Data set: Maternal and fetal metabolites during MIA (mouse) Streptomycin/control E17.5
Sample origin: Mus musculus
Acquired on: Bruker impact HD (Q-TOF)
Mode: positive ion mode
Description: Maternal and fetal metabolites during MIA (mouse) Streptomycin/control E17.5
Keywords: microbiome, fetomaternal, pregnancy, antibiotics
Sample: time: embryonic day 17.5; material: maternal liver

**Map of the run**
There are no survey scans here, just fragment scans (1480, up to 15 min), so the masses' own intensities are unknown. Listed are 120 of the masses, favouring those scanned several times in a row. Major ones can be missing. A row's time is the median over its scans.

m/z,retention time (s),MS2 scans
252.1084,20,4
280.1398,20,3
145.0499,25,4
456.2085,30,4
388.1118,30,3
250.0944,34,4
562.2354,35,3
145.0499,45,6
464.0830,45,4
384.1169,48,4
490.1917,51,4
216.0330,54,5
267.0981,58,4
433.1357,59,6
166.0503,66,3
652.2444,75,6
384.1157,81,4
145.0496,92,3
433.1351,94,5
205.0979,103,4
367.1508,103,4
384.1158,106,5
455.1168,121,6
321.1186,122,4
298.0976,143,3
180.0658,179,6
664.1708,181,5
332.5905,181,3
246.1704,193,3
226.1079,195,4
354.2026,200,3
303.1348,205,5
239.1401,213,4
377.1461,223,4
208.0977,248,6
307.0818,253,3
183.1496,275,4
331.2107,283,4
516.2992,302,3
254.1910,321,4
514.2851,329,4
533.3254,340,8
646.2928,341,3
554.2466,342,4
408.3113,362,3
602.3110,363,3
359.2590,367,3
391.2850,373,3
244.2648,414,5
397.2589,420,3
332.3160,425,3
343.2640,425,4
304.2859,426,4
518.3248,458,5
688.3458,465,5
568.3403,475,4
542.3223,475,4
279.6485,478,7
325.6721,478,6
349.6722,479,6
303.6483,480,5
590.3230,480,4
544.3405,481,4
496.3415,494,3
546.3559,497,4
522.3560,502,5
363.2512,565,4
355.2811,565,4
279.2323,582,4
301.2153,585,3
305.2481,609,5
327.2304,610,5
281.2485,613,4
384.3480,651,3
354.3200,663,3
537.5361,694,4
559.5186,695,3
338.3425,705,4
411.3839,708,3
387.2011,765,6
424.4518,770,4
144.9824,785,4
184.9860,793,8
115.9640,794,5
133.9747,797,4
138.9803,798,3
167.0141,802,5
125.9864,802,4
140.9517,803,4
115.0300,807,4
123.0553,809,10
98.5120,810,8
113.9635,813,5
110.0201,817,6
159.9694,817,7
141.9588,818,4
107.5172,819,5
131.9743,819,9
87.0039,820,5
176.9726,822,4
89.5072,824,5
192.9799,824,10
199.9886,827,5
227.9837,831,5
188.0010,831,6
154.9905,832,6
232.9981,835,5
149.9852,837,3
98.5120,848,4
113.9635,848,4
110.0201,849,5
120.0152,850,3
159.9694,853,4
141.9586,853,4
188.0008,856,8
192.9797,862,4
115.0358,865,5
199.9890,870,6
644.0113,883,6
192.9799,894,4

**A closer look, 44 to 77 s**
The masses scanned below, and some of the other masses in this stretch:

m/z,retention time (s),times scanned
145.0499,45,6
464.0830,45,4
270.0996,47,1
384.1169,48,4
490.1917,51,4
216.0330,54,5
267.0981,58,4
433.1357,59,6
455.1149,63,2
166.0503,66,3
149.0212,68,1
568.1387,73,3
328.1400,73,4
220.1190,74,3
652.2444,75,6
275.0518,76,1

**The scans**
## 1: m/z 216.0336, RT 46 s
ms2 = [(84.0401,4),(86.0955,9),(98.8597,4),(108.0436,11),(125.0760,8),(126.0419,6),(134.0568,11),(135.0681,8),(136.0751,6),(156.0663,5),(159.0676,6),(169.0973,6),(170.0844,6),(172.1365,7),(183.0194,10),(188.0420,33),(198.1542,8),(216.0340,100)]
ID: Ion formula probably C8H10NO4S+. A better scan would help confirm this.

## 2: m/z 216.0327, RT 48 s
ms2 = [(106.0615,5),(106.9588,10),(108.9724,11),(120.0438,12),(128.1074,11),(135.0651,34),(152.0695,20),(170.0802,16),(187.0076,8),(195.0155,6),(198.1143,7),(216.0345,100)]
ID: Ion formula probably C8H10NO4S+. A better scan would help confirm this.

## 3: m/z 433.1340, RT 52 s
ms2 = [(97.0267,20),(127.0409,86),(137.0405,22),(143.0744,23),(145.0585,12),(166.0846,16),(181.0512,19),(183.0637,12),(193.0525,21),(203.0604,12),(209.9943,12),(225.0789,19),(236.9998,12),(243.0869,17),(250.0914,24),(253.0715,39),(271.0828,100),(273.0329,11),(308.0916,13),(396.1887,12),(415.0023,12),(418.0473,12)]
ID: Ion formula probably C18H25O12+. Much of the strong signal is not assigned to this ion.

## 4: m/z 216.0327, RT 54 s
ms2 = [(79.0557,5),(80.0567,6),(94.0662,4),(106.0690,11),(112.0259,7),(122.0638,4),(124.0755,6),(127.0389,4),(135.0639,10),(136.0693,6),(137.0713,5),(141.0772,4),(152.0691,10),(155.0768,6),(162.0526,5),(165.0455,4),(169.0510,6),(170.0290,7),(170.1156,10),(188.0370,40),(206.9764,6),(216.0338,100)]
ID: Ion formula probably C8H10NO4S+. A better scan would help confirm this.

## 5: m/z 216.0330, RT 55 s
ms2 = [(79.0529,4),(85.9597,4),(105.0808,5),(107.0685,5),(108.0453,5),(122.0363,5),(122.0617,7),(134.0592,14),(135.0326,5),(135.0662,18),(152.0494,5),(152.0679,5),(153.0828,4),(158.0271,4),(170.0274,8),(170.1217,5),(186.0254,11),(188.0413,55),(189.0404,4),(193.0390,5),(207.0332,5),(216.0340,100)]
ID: Ion formula probably C8H10NO4S+. A better scan would help confirm this.

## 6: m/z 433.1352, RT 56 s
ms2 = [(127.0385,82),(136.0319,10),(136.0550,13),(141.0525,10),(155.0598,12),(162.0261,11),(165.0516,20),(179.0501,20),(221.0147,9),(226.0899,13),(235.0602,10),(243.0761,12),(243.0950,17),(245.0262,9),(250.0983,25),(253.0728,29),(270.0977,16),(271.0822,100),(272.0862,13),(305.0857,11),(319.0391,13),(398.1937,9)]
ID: Ion formula probably C18H25O12+. A better scan would help confirm this.
Annotated peaks:
127.0385 C6H7O3+
179.0501 C13H7O+
235.0602 C12H11O5+
253.0728 C12H13O6+
271.0822 C12H15O7+
305.0857 C12H17O9+

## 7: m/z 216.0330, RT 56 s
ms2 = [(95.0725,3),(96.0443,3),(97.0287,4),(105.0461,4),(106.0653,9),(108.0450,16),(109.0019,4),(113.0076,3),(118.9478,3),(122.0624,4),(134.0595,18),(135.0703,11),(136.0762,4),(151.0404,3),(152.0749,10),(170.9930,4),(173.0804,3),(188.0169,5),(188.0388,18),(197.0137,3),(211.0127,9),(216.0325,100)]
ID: Likely formula C8H9NO4S ([M+H]+, ion C8H10NO4S+).
Annotated peaks:
96.0443 C5H6NO+
97.0287 C5H5O2+
106.0653 C7H8N+
108.0450 C6H6NO+
134.0595 C8H8NO+
151.0404 C8H7O3+
188.0388 C7H10NO3S+
216.0325 C8H10NO4S+ (precursor)

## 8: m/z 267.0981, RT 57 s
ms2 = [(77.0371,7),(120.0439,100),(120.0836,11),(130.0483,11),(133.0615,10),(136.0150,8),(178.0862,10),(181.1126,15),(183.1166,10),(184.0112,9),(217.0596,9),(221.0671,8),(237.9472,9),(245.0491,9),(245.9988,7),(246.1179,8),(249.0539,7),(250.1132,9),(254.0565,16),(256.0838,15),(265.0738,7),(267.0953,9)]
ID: Ion formula probably C12H15N2O5+.
Candidates for C12H14N2O5 [M+H]+, with the chance of each:
Aminobenzoyl-glutamate, Nc1ccc(C(=O)NC(CCC(=O)O)C(=O)O)cc1, p=26%
not listed, p=74%
Annotated peaks:
120.0439 C7H6NO+
133.0615 C4H9N2O3+
178.0862 C10H12NO2+
217.0596 C11H9N2O3+
267.0953 C12H15N2O5+ (precursor)

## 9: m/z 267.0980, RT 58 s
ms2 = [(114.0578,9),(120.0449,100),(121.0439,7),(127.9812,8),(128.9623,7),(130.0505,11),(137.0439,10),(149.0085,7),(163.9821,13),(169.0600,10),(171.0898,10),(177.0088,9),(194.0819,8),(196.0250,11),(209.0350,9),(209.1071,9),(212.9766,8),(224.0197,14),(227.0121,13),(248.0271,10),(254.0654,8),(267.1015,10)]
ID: Likely formula C12H14N2O5 ([M+H]+, ion C12H15N2O5+).
Candidates for C12H14N2O5 [M+H]+, with the chance of each:
Aminobenzoyl-glutamate, Nc1ccc(C(=O)NC(CCC(=O)O)C(=O)O)cc1, p=39%
not listed, p=61%
Annotated peaks:
120.0449 C7H6NO+
130.0505 C5H8NO3+
137.0439 C4H9O5+
169.0600 C7H9N2O3+
194.0819 C10H12NO3+
196.0250 C8H6NO5+

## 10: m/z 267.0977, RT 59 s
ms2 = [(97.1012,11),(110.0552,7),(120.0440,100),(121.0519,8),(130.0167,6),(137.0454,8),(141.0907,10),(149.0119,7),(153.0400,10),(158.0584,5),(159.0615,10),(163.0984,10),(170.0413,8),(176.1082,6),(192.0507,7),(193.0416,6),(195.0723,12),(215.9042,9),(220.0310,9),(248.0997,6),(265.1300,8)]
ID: Likely formula C12H14N2O5 ([M+H]+, ion C12H15N2O5+).
Candidates for C12H14N2O5 [M+H]+, with the chance of each:
Aminobenzoyl-glutamate, Nc1ccc(C(=O)NC(CCC(=O)O)C(=O)O)cc1, p=39%
not listed, p=61%
Annotated peaks:
120.0440 C7H6NO+
137.0454 C4H9O5+
141.0907 C8H13O2+
176.1082 C11H14NO+

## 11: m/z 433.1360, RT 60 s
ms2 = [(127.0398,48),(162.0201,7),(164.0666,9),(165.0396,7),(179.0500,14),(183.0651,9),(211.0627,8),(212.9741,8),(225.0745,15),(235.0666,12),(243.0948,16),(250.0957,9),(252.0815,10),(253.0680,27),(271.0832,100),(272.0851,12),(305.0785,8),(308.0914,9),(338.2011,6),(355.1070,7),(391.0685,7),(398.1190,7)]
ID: The ion is C18H25O12+. A better scan would help confirm this.
Annotated peaks:
127.0398 C6H7O3+
165.0396 C5H9O6+
179.0500 C13H7O+
183.0651 C9H11O4+
225.0745 C11H13O5+
271.0832 C12H15O7+

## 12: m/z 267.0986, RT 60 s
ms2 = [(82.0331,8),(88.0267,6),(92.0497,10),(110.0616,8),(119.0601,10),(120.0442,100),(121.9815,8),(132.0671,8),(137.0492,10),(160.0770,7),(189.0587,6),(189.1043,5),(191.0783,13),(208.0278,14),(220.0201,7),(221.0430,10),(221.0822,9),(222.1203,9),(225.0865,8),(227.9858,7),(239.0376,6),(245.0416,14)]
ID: Likely formula C12H14N2O5 ([M+H]+, ion C12H15N2O5+).
Candidates for C12H14N2O5 [M+H]+, with the chance of each:
Aminobenzoyl-glutamate, Nc1ccc(C(=O)NC(CCC(=O)O)C(=O)O)cc1, p=39%
not listed, p=61%
Annotated peaks:
92.0497 C6H6N+
110.0616 C6H8NO+
119.0601 C7H7N2+
120.0442 C7H6NO+
132.0671 C5H10NO3+
160.0770 C10H10NO+
225.0865 C10H13N2O4+

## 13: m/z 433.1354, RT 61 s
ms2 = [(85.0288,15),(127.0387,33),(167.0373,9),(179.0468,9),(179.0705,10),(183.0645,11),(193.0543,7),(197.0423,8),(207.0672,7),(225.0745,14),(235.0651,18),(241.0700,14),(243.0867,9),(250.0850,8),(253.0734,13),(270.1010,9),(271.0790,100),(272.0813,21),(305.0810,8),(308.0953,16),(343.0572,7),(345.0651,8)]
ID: Ion formula probably C18H25O12+. A better scan would help confirm this.

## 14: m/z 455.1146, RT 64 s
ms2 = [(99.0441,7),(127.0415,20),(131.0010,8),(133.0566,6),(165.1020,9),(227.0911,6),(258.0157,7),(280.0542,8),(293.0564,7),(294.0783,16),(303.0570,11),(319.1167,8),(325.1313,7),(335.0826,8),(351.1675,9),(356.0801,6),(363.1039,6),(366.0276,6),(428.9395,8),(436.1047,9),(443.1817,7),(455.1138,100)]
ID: Ion formula probably C18H24NaO12+. Another ion of the same compound would help confirm this.

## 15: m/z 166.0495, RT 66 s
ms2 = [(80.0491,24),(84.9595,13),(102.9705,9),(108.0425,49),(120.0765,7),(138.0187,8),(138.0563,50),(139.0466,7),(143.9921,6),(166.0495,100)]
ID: Ion formula probably C8H8NO3+. A better scan would help confirm this.

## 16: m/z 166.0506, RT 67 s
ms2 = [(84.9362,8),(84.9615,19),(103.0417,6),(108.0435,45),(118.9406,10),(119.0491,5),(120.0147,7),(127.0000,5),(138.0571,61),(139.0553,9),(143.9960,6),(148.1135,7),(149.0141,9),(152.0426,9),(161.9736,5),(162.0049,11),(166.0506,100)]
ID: Ion formula probably C8H8NO3+.

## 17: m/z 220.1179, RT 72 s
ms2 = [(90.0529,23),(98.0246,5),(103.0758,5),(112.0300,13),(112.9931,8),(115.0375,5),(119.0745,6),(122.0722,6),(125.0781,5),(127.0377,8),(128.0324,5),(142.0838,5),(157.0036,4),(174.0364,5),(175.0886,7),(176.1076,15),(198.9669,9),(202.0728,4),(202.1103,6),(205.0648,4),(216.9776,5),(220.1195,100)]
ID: Ion formula probably C9H18NO5+.

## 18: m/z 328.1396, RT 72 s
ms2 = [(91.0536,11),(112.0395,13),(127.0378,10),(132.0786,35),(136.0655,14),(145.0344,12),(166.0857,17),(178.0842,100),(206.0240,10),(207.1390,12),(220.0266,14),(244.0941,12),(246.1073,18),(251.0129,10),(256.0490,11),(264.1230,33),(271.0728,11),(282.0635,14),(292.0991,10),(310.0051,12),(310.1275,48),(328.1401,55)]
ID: Ion formula probably C15H22NO7+.
Annotated peaks:
91.0536 C7H7+
112.0395 C5H6NO2+
166.0857 C9H12NO2+
207.1390 C13H19O2+
264.1230 C14H18NO4+
310.1275 C15H20NO6+
328.1401 C15H22NO7+ (precursor)

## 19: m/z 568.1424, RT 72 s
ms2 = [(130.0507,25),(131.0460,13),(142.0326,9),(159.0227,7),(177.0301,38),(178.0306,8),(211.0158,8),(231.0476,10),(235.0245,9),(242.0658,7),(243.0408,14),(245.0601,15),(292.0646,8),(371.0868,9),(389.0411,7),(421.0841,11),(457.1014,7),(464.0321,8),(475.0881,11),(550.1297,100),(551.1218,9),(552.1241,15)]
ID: Ranked ion formulas (unconfirmed): C23H26N3O14+, score 0.20. Mass differences fit H2O to 550.1297. Low-mass fragments fit 130.0507 C5H8NO3+.

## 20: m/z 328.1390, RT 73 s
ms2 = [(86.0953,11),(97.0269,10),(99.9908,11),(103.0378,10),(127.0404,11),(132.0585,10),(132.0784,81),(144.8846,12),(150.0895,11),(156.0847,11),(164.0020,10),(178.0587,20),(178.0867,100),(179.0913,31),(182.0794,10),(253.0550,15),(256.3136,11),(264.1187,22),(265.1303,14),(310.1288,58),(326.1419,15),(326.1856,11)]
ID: Mass differences fit H2O to 310.1288. Low-mass fragments fit 86.0953 C5H12N+.

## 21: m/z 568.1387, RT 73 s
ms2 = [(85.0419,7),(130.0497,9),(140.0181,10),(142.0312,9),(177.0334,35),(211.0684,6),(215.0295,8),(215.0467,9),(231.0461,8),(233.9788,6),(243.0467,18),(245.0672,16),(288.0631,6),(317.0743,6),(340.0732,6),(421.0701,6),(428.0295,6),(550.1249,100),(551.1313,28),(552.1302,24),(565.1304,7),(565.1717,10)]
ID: Ranked ion formulas (unconfirmed): C24H24F2N3O11+, score 0.20; C27H23FN3O10+, score 0.20.

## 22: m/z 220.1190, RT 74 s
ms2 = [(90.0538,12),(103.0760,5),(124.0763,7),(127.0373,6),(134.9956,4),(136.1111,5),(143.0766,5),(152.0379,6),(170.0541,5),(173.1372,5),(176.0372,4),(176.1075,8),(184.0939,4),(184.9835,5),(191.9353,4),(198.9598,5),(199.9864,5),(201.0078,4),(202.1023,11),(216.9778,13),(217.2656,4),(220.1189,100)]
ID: The ion is C9H18NO5+. A better scan would help confirm this.

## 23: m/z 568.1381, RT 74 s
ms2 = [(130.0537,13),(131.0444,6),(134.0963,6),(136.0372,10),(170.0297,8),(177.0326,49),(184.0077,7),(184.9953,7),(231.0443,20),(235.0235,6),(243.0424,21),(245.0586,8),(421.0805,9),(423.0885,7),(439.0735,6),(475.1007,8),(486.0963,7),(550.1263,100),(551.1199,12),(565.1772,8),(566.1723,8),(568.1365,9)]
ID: Ranked ion formulas (unconfirmed): C28H27NO10P+, score 0.59; C21H32NO13P2+, score 0.29. Top candidate: [M+H]+ of C28H26NO10P. Under C28H27NO10P+: fragment formulas: 550.1263 C28H25NO9P+, 486.0963 C23H21NO9P+, 439.0735 C26H16O5P+, 423.0885 C26H15O6+, 243.0424 C10H12O5P+, 170.0297 C3H8NO7+, 134.0963 C9H12N+. Mass differences fit H2O to 550.1263.

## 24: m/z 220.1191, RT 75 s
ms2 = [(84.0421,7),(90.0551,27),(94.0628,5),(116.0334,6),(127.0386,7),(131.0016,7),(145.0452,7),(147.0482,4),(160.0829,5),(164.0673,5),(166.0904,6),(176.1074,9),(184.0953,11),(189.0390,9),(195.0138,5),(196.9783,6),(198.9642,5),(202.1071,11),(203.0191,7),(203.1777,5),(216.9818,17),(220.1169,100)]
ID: Tentatively pantothenic acid, CC(C)(CO)C(O)C(=O)NCCC(=O)O (C9H17NO5, [M+H]+).

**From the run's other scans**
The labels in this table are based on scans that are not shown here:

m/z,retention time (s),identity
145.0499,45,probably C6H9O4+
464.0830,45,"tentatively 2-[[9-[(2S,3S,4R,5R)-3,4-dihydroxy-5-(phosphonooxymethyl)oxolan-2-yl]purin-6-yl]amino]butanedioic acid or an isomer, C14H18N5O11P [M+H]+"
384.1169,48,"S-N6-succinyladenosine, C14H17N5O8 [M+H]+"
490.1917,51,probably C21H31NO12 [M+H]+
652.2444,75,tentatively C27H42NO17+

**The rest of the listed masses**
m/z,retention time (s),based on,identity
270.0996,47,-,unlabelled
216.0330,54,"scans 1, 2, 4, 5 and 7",probably C8H9NO4S [M+H]+
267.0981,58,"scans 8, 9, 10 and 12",probably C12H14N2O5 [M+H]+
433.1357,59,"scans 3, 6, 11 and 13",tentatively C18H25O12+ (the spectrum may be mixed)
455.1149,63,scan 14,tentatively C18H24NaO12+
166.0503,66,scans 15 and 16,tentatively C8H8NO3+
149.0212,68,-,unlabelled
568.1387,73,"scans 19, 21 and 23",unlabelled
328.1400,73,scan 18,tentatively C15H22NO7+
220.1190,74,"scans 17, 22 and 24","tentatively pantothenic acid, C9H17NO5 [M+H]+"
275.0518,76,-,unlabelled